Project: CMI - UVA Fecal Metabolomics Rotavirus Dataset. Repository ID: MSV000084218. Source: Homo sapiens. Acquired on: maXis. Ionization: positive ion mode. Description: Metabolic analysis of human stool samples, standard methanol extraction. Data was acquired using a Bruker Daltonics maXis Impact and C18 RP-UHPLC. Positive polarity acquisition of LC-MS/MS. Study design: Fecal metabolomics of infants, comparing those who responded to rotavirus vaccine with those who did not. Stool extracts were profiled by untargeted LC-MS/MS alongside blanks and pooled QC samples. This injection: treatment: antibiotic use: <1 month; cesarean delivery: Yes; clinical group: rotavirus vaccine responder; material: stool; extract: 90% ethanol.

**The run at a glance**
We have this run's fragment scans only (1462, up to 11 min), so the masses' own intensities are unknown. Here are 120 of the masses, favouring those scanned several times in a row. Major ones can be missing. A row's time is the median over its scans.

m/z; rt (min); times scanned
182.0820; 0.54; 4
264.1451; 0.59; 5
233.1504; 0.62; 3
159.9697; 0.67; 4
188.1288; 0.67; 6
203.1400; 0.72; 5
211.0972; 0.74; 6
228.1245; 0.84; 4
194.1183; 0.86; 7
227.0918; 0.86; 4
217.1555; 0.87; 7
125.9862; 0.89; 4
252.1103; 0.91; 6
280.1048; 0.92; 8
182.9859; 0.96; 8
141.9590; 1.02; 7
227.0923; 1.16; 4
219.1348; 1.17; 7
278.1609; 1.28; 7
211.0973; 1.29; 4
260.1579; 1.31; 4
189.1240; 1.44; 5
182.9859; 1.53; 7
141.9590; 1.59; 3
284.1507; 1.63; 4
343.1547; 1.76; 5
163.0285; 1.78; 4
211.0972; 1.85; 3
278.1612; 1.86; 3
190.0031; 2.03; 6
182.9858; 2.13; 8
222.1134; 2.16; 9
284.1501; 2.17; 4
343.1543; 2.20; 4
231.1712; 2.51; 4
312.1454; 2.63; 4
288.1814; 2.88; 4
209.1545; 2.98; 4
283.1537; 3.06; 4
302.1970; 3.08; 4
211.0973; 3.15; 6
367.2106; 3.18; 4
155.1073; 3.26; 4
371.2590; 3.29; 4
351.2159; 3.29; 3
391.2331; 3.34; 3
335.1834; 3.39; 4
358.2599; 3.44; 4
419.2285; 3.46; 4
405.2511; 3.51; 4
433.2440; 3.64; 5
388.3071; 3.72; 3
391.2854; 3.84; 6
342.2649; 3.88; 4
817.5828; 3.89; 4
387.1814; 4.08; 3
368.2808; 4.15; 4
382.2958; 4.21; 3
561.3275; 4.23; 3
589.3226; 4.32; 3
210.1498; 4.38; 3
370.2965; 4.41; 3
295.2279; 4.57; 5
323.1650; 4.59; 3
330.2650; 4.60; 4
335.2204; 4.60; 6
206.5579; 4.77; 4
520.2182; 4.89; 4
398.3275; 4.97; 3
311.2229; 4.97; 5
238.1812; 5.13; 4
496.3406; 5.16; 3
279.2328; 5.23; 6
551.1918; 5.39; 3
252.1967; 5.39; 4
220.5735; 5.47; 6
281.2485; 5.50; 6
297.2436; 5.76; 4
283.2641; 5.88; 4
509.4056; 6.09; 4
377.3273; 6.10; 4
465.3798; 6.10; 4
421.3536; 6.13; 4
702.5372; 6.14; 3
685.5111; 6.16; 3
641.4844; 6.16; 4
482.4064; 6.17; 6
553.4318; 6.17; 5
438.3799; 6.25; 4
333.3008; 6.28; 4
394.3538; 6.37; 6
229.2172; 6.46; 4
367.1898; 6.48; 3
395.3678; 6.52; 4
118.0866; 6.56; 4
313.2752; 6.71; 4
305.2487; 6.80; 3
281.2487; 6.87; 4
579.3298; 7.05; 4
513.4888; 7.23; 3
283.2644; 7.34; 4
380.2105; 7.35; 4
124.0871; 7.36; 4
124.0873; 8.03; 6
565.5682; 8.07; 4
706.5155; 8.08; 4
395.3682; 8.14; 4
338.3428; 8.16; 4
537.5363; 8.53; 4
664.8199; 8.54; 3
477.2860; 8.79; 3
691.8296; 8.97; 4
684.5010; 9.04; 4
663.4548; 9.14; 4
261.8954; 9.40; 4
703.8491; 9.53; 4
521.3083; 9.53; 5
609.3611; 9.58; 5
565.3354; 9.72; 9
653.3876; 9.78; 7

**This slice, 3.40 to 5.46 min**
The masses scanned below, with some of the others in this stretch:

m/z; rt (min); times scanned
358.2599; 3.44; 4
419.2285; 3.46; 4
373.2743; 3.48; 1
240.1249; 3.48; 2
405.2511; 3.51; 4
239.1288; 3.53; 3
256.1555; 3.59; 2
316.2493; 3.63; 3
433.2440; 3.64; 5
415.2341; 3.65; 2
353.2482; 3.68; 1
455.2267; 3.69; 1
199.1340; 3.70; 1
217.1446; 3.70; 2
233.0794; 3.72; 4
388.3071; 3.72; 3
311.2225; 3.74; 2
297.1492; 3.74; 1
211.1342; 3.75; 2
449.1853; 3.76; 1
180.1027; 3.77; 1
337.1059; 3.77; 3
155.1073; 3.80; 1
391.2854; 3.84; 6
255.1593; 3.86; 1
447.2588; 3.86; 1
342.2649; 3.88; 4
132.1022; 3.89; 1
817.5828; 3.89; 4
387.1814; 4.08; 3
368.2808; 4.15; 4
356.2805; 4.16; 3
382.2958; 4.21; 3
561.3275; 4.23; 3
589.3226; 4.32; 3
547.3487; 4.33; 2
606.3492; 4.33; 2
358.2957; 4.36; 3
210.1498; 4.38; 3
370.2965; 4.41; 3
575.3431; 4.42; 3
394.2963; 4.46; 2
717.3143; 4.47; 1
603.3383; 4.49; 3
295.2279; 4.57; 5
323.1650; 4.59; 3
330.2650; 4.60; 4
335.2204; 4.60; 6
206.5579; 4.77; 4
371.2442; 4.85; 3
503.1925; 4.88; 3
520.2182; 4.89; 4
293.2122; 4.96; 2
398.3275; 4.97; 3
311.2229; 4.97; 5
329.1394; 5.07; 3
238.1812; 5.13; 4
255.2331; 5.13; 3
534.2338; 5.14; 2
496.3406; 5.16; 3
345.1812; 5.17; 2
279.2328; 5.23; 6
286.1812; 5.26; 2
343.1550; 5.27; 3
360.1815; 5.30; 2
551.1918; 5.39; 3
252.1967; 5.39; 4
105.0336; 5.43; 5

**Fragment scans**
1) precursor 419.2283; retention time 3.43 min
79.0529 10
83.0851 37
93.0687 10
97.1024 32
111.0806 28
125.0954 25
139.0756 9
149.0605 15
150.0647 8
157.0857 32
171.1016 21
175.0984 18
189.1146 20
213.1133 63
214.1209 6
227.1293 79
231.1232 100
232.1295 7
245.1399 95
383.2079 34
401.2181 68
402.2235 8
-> Losses from the precursor: H2O to 401.2181, 2 H2O to 383.2079. Tentative composition C20H35O9+.

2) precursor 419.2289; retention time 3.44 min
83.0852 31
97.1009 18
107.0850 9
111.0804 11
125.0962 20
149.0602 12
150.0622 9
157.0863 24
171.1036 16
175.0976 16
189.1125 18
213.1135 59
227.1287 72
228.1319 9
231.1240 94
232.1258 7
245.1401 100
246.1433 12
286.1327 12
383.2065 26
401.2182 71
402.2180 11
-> Losses from the precursor: H2O to 401.2182, 2 H2O to 383.2065. Composition C20H35O9+; not identified further. Confidence 0.91.

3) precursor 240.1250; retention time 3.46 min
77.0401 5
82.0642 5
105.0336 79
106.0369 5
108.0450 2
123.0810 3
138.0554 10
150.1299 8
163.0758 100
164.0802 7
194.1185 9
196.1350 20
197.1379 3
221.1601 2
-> Losses from the precursor: CO2 to 196.1350. Ion C12H18NO4+, likely [M+H]+ of C12H17NO4; structure open. Confidence 0.89.

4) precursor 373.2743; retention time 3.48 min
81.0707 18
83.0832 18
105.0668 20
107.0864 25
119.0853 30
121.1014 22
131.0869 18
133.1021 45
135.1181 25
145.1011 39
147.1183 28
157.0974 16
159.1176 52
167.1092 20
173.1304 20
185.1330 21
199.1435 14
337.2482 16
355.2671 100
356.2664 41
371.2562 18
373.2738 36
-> Composition C24H37O3+; not identified further.

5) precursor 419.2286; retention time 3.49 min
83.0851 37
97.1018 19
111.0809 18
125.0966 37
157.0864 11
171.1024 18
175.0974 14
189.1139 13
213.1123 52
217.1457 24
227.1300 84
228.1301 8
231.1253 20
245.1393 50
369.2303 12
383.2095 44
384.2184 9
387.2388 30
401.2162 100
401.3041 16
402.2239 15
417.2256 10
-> Tentative composition C20H35O9+.

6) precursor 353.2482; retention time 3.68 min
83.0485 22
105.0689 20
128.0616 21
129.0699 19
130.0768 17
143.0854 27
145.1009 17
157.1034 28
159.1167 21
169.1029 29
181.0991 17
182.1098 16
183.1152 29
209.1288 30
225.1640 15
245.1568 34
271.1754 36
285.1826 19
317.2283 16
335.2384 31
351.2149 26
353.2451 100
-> Losses from the precursor: H2O to 335.2384. Low-mass fragments fit 159.1167 C12H15+, 145.1009 C11H13+, 143.0854 C11H11+, 129.0699 C10H9+.

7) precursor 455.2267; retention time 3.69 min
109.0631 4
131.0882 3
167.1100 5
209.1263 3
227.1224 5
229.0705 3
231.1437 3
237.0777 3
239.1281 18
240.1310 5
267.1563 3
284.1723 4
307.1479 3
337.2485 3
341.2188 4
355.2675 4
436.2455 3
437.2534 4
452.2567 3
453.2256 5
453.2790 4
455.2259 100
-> Composition C21H36NaO9+; not identified further. This ion alone may not settle the call.

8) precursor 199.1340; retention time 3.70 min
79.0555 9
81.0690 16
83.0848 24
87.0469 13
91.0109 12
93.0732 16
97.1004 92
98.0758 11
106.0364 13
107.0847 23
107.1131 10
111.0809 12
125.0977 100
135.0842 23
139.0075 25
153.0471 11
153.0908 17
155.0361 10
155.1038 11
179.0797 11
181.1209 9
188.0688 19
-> Losses from the precursor: C2H6O to 153.0908. Tentative composition C11H19O3+. Some main peaks are unassigned, so the spectrum may be mixed.

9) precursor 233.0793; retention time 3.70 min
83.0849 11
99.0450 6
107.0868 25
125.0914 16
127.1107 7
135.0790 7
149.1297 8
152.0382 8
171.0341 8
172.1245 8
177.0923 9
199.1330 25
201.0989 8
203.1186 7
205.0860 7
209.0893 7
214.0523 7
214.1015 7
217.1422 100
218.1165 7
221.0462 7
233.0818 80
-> No annotation.

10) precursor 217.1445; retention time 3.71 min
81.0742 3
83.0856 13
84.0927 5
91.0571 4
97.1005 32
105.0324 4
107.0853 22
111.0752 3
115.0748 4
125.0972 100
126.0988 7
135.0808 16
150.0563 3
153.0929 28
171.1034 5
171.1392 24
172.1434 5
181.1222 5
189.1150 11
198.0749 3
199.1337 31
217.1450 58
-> Losses from the precursor: H2O to 199.1337, CH2O2 to 171.1392. Ion C11H21O4+, likely [M+H]+ of C11H20O4; structure open. This scan alone may not settle the call. Confidence 0.72.
Ranked candidates for C11H20O4 [M+H]+: 13% azelaic acid monoethyl ester, CCOC(=O)CCCCCCCC(=O)O; 87% not listed

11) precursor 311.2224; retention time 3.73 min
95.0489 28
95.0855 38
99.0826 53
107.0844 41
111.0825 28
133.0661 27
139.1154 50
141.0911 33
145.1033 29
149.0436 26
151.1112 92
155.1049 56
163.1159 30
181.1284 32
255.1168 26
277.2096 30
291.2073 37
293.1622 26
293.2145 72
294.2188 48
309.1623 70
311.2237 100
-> Ion C18H31O4+, likely [M+H]+ of C18H30O4; structure open. Some main peaks are unassigned, so the spectrum may be mixed.

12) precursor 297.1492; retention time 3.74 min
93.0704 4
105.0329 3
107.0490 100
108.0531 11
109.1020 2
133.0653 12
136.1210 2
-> Composition C19H21O3+; not identified further. This scan alone may not settle the call. Confidence 0.97.
Ranked candidates for C19H20O3 [M+H]+: 13% Platyphyllenone, O=C(C=CCCc1ccc(O)cc1)CCc1ccc(O)cc1; 87% not listed

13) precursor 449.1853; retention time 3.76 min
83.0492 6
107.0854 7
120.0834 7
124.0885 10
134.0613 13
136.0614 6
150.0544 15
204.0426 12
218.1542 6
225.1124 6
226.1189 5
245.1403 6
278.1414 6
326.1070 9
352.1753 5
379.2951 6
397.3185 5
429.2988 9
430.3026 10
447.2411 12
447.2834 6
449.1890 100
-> Low-mass fragments fit 107.0854 C8H11+, 83.0492 C5H7O+.

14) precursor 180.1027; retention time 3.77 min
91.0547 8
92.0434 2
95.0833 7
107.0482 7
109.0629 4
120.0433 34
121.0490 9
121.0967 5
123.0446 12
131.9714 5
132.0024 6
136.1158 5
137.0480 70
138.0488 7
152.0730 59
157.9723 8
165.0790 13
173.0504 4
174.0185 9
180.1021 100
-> Composition C10H14NO2+; not identified further. This scan alone may not settle the call.

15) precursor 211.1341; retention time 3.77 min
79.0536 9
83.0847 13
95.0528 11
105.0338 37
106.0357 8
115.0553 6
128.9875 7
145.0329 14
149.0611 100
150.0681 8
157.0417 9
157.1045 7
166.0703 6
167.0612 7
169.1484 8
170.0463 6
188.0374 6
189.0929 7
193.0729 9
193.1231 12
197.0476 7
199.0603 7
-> Losses from the precursor: H2O to 193.1231. Composition C12H19O3+; not identified further. This scan alone may not settle the call.

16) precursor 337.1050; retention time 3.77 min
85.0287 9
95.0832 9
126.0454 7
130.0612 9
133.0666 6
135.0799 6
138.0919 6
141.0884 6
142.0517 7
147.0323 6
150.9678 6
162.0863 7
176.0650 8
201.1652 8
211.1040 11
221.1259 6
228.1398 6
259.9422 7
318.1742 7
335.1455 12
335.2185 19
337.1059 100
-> Tentative composition C18H18NaO5+. This scan alone may not settle the call.

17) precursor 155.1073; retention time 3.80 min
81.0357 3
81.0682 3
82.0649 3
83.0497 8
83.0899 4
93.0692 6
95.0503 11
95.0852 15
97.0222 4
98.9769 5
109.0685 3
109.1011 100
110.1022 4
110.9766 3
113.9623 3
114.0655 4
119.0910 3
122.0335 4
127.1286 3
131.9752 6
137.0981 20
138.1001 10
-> Losses from the precursor: CH2O2 to 109.1011, C2H4O2 to 95.0852. Ion C9H15O2+, likely [M+H]+ of C9H14O2; structure open. This scan alone may not settle the call. Confidence 0.85.

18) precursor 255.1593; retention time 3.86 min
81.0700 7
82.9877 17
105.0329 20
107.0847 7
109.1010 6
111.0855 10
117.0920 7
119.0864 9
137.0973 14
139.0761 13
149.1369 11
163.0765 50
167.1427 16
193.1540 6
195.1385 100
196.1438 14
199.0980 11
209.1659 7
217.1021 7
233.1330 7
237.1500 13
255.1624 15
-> Losses from the precursor: C2H4O2 to 195.1385. Tentative composition C14H23O4+. Confidence 0.75.

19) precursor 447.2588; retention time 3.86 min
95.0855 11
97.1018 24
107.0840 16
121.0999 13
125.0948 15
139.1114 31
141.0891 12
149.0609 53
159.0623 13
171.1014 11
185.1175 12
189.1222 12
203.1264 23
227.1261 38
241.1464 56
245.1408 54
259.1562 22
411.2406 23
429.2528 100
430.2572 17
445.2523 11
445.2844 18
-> Tentative composition C22H39O9+. This scan alone may not settle the call.

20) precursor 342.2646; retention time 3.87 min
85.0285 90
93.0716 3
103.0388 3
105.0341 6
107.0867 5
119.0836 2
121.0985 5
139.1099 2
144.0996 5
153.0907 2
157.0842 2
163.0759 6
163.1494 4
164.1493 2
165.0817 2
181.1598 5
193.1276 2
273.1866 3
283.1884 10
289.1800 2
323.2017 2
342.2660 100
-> Composition C19H36NO4+; not identified further. This scan alone may not settle the call. Confidence 0.96.

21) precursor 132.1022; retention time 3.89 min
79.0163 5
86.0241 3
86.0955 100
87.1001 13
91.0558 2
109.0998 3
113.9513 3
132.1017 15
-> Losses from the precursor: CH2O2 to 86.0955. Composition C6H14NO2+; not identified further. This scan alone may not settle the call.

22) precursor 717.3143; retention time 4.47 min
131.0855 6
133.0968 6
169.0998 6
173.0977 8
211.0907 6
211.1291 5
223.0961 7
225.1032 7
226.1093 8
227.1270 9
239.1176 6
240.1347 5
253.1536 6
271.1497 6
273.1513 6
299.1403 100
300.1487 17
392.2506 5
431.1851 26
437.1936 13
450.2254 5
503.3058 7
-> Low-mass fragments fit 133.0968 C5H13N2O2+, 131.0855 C10H11+.

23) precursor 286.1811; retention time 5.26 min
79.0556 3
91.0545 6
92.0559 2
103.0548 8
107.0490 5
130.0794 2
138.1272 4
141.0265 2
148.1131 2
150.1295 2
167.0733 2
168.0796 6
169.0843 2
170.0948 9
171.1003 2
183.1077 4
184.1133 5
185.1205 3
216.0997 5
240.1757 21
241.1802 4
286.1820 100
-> Losses from the precursor: CH2O2 to 240.1757. Ion C18H24NO2+, likely [M+H]+ of C18H23NO2; structure open. Confidence 0.79.
Ranked candidates for C18H23NO2 [M+H]+: 20% 2-(2-pentylpyrrol-1-yl)-3-phenylpropanoic acid, CCCCCc1cccn1C(Cc1ccccc1)C(=O)O; 80% not listed

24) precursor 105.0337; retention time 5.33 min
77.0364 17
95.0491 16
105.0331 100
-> Composition C7H5O+; not identified further. This scan alone may not settle the call.

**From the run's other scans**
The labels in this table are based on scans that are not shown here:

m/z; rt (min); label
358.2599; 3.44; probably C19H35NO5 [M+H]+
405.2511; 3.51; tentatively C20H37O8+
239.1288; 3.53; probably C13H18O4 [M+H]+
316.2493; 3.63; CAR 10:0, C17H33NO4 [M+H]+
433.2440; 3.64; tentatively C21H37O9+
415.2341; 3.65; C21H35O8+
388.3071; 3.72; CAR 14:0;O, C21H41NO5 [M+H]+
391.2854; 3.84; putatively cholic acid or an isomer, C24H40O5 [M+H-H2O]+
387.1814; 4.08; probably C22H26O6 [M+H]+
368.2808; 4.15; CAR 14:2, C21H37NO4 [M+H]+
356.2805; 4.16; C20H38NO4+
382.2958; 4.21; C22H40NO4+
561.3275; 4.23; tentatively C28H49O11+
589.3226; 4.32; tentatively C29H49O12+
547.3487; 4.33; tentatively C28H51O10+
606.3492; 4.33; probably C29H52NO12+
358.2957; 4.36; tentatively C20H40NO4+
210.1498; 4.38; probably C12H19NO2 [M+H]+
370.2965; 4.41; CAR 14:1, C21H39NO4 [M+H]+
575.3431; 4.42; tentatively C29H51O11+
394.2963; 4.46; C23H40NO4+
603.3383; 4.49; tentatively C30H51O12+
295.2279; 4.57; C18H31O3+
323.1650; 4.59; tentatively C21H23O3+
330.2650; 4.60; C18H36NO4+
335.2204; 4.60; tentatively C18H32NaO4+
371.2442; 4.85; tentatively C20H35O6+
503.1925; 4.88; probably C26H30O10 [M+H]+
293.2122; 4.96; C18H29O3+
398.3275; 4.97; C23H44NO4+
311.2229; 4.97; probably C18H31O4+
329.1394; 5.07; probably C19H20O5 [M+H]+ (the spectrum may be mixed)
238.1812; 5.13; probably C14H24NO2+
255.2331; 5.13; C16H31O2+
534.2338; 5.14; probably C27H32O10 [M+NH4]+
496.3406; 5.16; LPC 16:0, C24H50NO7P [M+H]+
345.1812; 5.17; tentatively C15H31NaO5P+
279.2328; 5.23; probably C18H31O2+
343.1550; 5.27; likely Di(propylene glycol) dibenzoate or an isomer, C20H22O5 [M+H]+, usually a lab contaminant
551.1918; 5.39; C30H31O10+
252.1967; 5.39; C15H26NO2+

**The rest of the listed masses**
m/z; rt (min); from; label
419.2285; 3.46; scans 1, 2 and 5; tentatively C20H35O9+
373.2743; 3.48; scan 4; probably C24H37O3+
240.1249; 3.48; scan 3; probably C12H17NO4 [M+H]+
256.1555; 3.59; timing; probably [M+NH4]+ of the molecule that gives 239.1288 (C13H18O4)
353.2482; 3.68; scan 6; unassigned
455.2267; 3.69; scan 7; probably C21H36NaO9+
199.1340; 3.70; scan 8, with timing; probably [M+H-H2O]+ of the molecule that gives 217.1446 (C11H20O4)
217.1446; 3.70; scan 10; probably C11H20O4 [M+H]+
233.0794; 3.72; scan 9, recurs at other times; unassigned (perhaps background, or a peak's tail)
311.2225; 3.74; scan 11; probably C18H30O4 [M+H]+ (the spectrum may be mixed)
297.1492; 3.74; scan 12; probably C19H21O3+
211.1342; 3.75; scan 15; probably C12H19O3+
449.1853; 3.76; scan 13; unassigned
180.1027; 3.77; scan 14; probably C10H14NO2+
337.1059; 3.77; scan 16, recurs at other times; tentatively C18H18NaO5+ (perhaps background, or a peak's tail)
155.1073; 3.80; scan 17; probably C9H14O2 [M+H]+
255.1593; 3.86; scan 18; tentatively C14H23O4+
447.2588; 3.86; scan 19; tentatively C22H39O9+
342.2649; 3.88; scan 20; probably C19H36NO4+
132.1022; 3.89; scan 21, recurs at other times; probably C6H14NO2+ (perhaps background, or a peak's tail)
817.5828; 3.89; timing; probably [2M+H]+ of the molecule that gives 391.2854 (putatively cholic acid or an isomer)
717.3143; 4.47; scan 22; unassigned
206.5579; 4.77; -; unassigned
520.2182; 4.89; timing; probably [M+NH4]+ of the molecule that gives 503.1925 (C26H30O10)
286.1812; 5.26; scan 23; probably C18H23NO2 [M+H]+
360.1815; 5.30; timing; probably [M+NH4]+ of the molecule that gives 343.1550 (likely Di(propylene glycol) dibenzoate or an isomer), usually a lab contaminant
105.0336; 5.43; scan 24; probably C7H5O+

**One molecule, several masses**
- At 3.53 min, 2 masses probably come from one molecule, C13H18O4: 239.1288 [M+H]+ and 256.1555 [M+NH4]+.
- At 3.70 min, 2 masses probably come from one molecule, C11H20O4: 217.1446 [M+H]+ and 199.1340 [M+H-H2O]+.
- At 3.84 min, 2 masses probably come from one molecule, putatively cholic acid or an isomer (C24H40O5): 391.2854 [M+H-H2O]+ and 817.5828 [2M+H]+.
- At 4.88 min, 2 masses probably come from one molecule, C26H30O10: 503.1925 [M+H]+ and 520.2182 [M+NH4]+.
- At 5.27 min, 2 masses probably come from one molecule, likely Di(propylene glycol) dibenzoate or an isomer (C20H22O5), usually a lab contaminant: 343.1550 [M+H]+ and 360.1815 [M+NH4]+.